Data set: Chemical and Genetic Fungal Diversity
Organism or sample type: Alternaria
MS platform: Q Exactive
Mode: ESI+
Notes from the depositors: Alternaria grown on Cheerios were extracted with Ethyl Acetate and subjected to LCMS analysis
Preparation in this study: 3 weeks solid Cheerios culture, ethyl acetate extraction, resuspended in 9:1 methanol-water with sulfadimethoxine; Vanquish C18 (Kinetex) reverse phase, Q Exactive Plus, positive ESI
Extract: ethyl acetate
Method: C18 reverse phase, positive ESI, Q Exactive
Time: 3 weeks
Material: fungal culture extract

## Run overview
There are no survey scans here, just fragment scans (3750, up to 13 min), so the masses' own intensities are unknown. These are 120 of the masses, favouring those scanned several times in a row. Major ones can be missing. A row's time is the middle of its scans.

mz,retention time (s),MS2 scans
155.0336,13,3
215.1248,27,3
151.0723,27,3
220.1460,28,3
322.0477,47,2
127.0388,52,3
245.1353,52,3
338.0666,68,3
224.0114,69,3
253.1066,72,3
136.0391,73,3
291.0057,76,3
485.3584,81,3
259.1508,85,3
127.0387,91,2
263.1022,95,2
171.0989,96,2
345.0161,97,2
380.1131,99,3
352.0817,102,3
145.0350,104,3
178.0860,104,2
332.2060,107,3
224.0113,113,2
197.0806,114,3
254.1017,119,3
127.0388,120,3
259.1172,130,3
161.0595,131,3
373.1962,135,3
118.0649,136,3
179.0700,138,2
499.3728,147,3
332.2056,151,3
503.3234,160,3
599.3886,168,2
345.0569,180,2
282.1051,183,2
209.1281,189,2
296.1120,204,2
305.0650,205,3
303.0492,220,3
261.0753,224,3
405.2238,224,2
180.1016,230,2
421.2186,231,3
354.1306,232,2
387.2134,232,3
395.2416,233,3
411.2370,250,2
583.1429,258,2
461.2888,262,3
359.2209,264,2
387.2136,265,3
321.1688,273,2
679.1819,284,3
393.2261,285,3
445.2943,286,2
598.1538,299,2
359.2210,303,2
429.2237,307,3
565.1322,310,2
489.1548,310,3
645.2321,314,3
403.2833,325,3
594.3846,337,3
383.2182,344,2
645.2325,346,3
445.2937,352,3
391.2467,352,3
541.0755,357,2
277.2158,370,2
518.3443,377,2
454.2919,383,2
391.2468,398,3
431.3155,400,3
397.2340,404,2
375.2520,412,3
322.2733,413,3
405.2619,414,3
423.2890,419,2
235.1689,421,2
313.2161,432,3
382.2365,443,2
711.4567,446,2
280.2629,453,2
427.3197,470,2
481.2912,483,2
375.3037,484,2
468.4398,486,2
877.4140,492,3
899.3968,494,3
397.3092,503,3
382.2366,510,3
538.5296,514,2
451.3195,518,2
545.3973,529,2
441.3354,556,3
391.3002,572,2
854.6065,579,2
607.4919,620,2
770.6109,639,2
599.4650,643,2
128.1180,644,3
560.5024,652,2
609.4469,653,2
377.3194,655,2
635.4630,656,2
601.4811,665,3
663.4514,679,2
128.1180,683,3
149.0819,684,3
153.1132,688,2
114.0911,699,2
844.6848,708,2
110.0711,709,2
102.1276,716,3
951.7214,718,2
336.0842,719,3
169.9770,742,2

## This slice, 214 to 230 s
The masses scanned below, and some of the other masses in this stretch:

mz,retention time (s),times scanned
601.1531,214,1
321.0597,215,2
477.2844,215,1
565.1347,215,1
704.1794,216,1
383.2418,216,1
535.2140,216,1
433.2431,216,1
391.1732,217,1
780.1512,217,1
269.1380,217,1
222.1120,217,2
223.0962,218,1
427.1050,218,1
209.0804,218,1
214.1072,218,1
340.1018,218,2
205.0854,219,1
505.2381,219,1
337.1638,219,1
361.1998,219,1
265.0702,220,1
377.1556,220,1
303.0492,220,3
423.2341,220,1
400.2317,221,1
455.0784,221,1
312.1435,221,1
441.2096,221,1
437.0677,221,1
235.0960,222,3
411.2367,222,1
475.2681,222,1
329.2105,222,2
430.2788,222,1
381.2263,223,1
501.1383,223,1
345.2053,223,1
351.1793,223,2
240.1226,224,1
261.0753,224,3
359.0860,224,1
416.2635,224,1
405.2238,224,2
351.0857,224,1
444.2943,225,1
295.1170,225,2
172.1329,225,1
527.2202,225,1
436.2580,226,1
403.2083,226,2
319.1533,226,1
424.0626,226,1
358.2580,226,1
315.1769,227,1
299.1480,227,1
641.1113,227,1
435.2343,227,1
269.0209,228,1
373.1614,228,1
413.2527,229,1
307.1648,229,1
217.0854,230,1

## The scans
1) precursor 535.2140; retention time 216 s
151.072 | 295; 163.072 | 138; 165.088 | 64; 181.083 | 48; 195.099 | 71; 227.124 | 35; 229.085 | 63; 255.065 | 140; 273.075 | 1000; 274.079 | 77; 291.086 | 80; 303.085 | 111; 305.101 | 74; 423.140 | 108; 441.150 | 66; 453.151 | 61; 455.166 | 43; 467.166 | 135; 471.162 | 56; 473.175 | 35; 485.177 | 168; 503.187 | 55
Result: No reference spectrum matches. Formula candidates: C25H36NaO11+, score 0.36.

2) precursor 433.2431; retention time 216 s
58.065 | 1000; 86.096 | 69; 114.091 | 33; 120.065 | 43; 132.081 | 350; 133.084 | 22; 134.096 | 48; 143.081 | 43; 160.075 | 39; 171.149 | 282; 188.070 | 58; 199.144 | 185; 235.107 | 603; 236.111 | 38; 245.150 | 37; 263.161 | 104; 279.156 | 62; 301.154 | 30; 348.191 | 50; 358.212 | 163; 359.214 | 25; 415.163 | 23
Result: Likely formula C22H32N4O5 ([M+H]+, ion C22H33N4O5+). Estimated probability 0.92.

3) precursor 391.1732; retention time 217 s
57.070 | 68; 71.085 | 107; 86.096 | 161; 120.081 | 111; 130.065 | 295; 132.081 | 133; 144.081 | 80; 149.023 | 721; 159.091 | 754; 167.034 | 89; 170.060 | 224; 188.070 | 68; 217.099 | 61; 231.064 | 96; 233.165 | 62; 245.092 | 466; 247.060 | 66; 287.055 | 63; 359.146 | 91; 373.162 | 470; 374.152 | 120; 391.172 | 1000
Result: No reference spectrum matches. Formula candidates: C20H24N4NaO3+, score 0.11. Precursor loses H2O to 373.162. Fragments with one fitting formula: 159.091 C10H11N2+, 132.081 C9H10N+, 130.065 C9H8N+, 120.081 C8H10N+, 86.096 C5H12N+.

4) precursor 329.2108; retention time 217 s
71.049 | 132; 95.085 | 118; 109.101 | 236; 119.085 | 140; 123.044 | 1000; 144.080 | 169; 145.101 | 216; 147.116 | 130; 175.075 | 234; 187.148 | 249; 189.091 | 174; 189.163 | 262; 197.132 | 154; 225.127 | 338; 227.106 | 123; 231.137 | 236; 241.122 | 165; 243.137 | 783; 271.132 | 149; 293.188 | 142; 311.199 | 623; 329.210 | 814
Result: The ion is C21H29O3+. Estimated probability 1.00.

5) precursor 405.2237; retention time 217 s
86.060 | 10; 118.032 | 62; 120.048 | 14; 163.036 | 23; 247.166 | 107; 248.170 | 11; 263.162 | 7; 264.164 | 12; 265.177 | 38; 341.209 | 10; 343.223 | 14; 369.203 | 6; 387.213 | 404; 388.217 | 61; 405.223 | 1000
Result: Likely formula C21H34O6 ([M+Na]+, ion C21H34NaO6+). Estimated probability 0.94. Likely class: Prenol lipids.

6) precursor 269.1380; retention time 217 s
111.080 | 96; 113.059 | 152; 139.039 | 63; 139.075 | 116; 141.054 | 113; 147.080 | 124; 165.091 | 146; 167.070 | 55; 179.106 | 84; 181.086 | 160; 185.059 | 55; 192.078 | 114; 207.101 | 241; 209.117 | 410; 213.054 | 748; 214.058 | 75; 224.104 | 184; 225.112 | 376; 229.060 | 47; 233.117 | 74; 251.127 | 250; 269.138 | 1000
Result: The ion is C14H21O5+. Estimated probability 1.00.

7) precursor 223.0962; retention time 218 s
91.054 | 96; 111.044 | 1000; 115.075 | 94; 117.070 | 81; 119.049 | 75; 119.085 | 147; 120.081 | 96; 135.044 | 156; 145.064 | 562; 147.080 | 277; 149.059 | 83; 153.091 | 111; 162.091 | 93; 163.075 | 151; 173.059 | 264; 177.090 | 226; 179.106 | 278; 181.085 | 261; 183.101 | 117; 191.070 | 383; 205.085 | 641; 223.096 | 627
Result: The ion is C12H15O4+. Estimated probability 1.00.

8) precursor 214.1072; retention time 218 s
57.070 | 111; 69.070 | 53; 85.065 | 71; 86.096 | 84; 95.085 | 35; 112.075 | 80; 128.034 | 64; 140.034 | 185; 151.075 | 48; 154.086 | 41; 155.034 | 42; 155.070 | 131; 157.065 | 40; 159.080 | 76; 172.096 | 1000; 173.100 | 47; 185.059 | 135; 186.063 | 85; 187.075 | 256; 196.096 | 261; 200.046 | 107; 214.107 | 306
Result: Likely formula C10H15NO4 ([M+H]+, ion C10H16NO4+). Estimated probability 0.92.

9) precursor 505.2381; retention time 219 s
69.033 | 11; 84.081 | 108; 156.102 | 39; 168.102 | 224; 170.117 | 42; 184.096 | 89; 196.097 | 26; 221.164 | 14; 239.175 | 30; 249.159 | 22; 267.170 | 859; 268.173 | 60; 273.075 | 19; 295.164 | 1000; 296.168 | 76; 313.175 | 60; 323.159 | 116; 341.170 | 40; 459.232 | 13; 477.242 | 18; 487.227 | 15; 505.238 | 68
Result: Best formula C22H36N2O11 as [M+H]+; not identified further.

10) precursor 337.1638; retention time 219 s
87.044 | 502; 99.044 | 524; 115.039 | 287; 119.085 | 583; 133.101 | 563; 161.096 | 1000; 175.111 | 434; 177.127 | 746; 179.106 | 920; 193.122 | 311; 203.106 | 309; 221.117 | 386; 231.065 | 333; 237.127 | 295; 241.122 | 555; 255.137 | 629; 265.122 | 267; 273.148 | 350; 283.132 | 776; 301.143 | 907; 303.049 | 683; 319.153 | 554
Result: The ion is C18H25O6+. Estimated probability 0.97.

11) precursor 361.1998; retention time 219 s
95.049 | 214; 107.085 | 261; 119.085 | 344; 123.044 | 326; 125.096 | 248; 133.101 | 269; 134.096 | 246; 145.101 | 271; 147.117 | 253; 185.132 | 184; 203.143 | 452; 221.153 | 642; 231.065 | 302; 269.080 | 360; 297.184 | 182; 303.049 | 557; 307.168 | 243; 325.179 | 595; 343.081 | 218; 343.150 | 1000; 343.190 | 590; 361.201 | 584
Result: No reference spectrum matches. Formula: undetermined. Precursor loses H2O to 343.190, 2 H2O to 325.179, 3 H2O to 307.168, CH2O2 + H2O to 297.184. Fragments with one fitting formula: 145.101 C11H13+, 133.101 C10H13+, 123.044 C7H7O2+, 119.085 C9H11+, 107.085 C8H11+.

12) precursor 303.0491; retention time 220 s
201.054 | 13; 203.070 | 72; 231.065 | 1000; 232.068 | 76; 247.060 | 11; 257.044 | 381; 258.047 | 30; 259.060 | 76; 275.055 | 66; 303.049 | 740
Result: The ion is C15H11O7+. Estimated probability 1.00.

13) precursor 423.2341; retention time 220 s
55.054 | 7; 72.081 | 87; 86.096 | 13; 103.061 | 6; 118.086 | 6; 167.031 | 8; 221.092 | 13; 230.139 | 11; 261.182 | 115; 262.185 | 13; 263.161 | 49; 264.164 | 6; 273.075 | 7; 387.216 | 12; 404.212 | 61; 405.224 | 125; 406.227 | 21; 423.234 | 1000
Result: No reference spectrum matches. Formula: undetermined. Precursor loses H2O to 405.224, C6H10O5 to 261.182. Fragments with one fitting formula: 86.096 C5H12N+, 72.081 C4H10N+, 55.054 C4H7+.

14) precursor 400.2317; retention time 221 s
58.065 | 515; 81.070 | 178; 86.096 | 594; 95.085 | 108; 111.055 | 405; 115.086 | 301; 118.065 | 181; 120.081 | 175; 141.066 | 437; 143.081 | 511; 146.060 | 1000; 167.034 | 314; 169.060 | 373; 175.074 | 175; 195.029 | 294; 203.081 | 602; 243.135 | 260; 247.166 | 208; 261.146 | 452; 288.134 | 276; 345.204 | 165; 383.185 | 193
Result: The ion is C20H34NO7+. A better scan would help confirm this.

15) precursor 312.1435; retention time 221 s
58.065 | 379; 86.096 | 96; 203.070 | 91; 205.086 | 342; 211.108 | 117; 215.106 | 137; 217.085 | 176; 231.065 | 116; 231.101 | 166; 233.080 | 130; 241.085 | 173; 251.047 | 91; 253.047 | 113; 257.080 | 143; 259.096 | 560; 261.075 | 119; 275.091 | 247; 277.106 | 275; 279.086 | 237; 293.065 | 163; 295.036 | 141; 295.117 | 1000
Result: The ion is C15H22NO6+. Estimated probability 1.00.

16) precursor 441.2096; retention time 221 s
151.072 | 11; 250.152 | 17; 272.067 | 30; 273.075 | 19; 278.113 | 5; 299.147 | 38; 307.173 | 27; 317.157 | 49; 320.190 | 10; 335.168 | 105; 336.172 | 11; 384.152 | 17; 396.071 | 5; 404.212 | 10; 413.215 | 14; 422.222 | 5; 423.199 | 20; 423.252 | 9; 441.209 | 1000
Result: Likely formula C21H30N4O5 ([M+Na]+, ion C21H30N4NaO5+). Estimated probability 0.79. Likely class: Carboxylic acids and derivatives.

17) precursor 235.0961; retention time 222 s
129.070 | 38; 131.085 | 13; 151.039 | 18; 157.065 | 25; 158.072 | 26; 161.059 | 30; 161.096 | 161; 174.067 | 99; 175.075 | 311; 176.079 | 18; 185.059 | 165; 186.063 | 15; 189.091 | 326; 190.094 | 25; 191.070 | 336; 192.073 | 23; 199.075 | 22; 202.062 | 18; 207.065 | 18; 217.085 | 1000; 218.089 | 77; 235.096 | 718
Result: Likely formula C13H14O4 ([M+H]+, ion C13H15O4+). Estimated probability 0.83.

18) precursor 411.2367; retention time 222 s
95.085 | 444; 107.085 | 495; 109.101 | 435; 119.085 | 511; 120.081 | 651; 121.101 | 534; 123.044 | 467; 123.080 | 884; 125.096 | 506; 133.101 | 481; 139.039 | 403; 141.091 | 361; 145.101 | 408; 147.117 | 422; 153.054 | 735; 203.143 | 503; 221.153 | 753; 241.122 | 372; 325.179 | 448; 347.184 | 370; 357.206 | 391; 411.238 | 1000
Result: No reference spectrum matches. Formula: undetermined. Precursor loses 3 H2O to 357.206. Fragments with one fitting formula: 153.054 C8H9O3+, 125.096 C8H13O+, 123.080 C8H11O+, 120.081 C8H10N+, 119.085 C9H11+.

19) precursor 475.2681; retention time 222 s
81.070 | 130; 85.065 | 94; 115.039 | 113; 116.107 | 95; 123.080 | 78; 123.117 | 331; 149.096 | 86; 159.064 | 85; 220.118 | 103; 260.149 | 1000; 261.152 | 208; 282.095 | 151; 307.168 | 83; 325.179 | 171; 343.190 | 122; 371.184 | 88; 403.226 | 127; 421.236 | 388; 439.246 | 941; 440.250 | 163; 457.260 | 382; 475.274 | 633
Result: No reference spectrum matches. Formula: undetermined. Precursor loses 2 H2O to 439.246, 3 H2O to 421.236. Fragments with one fitting formula: 123.117 C9H15+, 116.107 C6H14NO+, 115.039 C5H7O3+, 85.065 C5H9O+, 81.070 C6H9+.

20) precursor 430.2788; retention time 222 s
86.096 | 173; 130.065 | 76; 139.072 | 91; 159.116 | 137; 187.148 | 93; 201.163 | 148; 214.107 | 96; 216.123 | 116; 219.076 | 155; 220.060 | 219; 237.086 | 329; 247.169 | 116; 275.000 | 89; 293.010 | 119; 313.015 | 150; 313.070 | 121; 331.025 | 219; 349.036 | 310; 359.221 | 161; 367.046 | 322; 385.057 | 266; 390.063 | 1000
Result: Tentative composition C22H40NO7+. A better scan would help confirm this. Much of the strong signal is not assigned to this ion.

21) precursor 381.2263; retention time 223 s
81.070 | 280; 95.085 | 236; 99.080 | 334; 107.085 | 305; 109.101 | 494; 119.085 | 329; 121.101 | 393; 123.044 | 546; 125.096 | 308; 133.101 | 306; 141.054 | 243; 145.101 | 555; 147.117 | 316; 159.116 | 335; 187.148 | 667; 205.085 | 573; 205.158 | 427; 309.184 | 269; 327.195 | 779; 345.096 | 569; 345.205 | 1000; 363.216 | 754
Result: The ion is C21H33O6+. Estimated probability 1.00. Likely class: Prenol lipids.

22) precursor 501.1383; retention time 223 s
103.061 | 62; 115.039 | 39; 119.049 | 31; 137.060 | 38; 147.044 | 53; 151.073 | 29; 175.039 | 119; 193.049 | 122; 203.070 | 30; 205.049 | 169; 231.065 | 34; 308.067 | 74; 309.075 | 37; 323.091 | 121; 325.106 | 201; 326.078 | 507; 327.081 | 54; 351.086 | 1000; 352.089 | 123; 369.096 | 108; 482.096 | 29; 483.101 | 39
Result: Likely formula C25H24O11 ([M+H]+, ion C25H25O11+). Estimated probability 0.75.

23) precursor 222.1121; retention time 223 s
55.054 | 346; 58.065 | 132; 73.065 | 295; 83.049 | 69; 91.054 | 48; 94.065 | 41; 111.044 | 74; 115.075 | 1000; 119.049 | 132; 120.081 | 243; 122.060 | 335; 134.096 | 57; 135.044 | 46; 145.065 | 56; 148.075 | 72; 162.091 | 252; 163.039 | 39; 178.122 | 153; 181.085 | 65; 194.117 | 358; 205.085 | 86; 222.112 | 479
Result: The ion is C12H16NO3+. Estimated probability 0.99.

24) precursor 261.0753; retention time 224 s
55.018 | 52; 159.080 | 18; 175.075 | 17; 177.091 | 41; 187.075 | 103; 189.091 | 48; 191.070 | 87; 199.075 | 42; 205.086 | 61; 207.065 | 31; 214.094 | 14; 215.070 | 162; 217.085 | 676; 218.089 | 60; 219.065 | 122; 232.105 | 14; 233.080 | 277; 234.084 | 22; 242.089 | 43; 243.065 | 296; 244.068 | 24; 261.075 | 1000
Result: The ion is C14H13O5+. May be an in-source fragment. Estimated probability 1.00.

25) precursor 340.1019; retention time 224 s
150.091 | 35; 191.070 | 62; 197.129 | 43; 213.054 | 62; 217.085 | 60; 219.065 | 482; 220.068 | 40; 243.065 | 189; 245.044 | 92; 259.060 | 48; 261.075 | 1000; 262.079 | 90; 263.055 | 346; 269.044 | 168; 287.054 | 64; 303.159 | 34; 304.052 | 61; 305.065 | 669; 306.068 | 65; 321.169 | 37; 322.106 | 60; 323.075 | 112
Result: The ion is C15H18NO8+. Estimated probability 1.00.

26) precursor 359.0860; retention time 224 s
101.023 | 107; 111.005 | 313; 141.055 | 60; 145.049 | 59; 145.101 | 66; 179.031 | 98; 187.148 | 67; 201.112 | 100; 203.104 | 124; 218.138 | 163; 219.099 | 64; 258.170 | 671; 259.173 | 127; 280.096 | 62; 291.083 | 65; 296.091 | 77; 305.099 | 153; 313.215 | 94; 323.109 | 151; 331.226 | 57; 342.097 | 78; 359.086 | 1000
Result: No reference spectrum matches. Formula: undetermined. Precursor loses HCl to 323.109. Fragments with one fitting formula: 145.101 C11H13+, 145.049 C6H9O4+, 141.055 C7H9O3+, 101.023 C4H5O3+.

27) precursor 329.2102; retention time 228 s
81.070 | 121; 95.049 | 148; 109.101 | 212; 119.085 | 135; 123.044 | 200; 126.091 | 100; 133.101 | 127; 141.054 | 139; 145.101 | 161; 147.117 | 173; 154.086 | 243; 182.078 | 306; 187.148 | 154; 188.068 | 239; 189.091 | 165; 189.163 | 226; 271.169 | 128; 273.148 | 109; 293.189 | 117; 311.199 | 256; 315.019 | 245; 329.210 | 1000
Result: The ion is C21H29O3+. Estimated probability 0.96.
Structure candidates for C21H28O3 [M+H]+, most likely first: CC(C)=CC=CC(C)C1=CCC2(C)OC3=C(CC12)C(=O)C(O)CC3 (in silico) (6%); CC(C)=CC=CC(C)C1=CCC2(C)OC3=C(CC12)C(=O)CCC3O (in silico) (4%); not listed (90%)

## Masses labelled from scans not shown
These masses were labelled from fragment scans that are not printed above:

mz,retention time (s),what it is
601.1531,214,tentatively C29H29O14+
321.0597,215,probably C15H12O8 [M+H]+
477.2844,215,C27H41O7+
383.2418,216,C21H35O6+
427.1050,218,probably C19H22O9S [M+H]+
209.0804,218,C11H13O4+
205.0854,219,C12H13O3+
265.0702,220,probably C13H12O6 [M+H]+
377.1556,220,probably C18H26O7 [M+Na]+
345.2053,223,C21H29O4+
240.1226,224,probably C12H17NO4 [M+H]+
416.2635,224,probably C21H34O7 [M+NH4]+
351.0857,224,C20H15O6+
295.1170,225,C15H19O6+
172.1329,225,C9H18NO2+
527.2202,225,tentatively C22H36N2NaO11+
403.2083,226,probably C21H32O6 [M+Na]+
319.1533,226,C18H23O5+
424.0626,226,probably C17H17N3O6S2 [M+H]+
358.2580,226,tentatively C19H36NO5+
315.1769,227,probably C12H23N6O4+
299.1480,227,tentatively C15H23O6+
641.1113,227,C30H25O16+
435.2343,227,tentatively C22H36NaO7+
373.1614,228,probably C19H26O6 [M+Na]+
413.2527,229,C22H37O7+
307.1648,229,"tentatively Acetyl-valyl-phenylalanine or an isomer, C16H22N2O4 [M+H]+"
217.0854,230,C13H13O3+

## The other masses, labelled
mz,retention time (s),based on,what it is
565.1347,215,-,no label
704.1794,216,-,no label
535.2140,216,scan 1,no label
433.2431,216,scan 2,probably C22H32N4O5 [M+H]+
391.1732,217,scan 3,no label
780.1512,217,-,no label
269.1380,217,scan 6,C14H21O5+
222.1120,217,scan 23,C12H16NO3+
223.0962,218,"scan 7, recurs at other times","C12H15O4+ (perhaps background, or a peak's tail)"
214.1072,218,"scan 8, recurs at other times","probably C10H15NO4 [M+H]+ (perhaps background, or a peak's tail)"
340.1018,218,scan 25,C15H18NO8+
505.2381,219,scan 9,probably C22H36N2O11 [M+H]+
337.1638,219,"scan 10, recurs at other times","C18H25O6+ (perhaps background, or a peak's tail)"
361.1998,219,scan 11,no label
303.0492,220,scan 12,C15H11O7+
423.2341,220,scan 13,no label
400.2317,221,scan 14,probably C20H34NO7+
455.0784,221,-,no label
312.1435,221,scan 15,C15H22NO6+
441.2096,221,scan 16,probably C21H30N4O5 [M+Na]+
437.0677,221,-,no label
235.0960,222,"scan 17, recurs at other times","probably C13H14O4 [M+H]+ (perhaps background, or a peak's tail)"
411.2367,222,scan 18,no label
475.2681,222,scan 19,no label
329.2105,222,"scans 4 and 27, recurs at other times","C21H29O3+ (perhaps background, or a peak's tail)"
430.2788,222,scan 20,tentatively C22H40NO7+ (the spectrum may be mixed)
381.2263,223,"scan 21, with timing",probably [M+H]+ of the molecule that gives 403.2083 (C21H32O6)
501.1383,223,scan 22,probably C25H24O11 [M+H]+
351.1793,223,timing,probably [M+H]+ of the molecule that gives 373.1614 (C19H26O6)
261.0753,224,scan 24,C14H13O5+
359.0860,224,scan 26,no label
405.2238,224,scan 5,probably C21H34O6 [M+Na]+
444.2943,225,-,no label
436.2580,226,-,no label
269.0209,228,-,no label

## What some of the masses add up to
- At 226 s, 2 masses probably come from one molecule, C21H32O6: 403.2083 [M+Na]+ and 381.2263 [M+H]+.
- At 228 s, 2 masses probably come from one molecule, C19H26O6: 373.1614 [M+Na]+ and 351.1793 [M+H]+.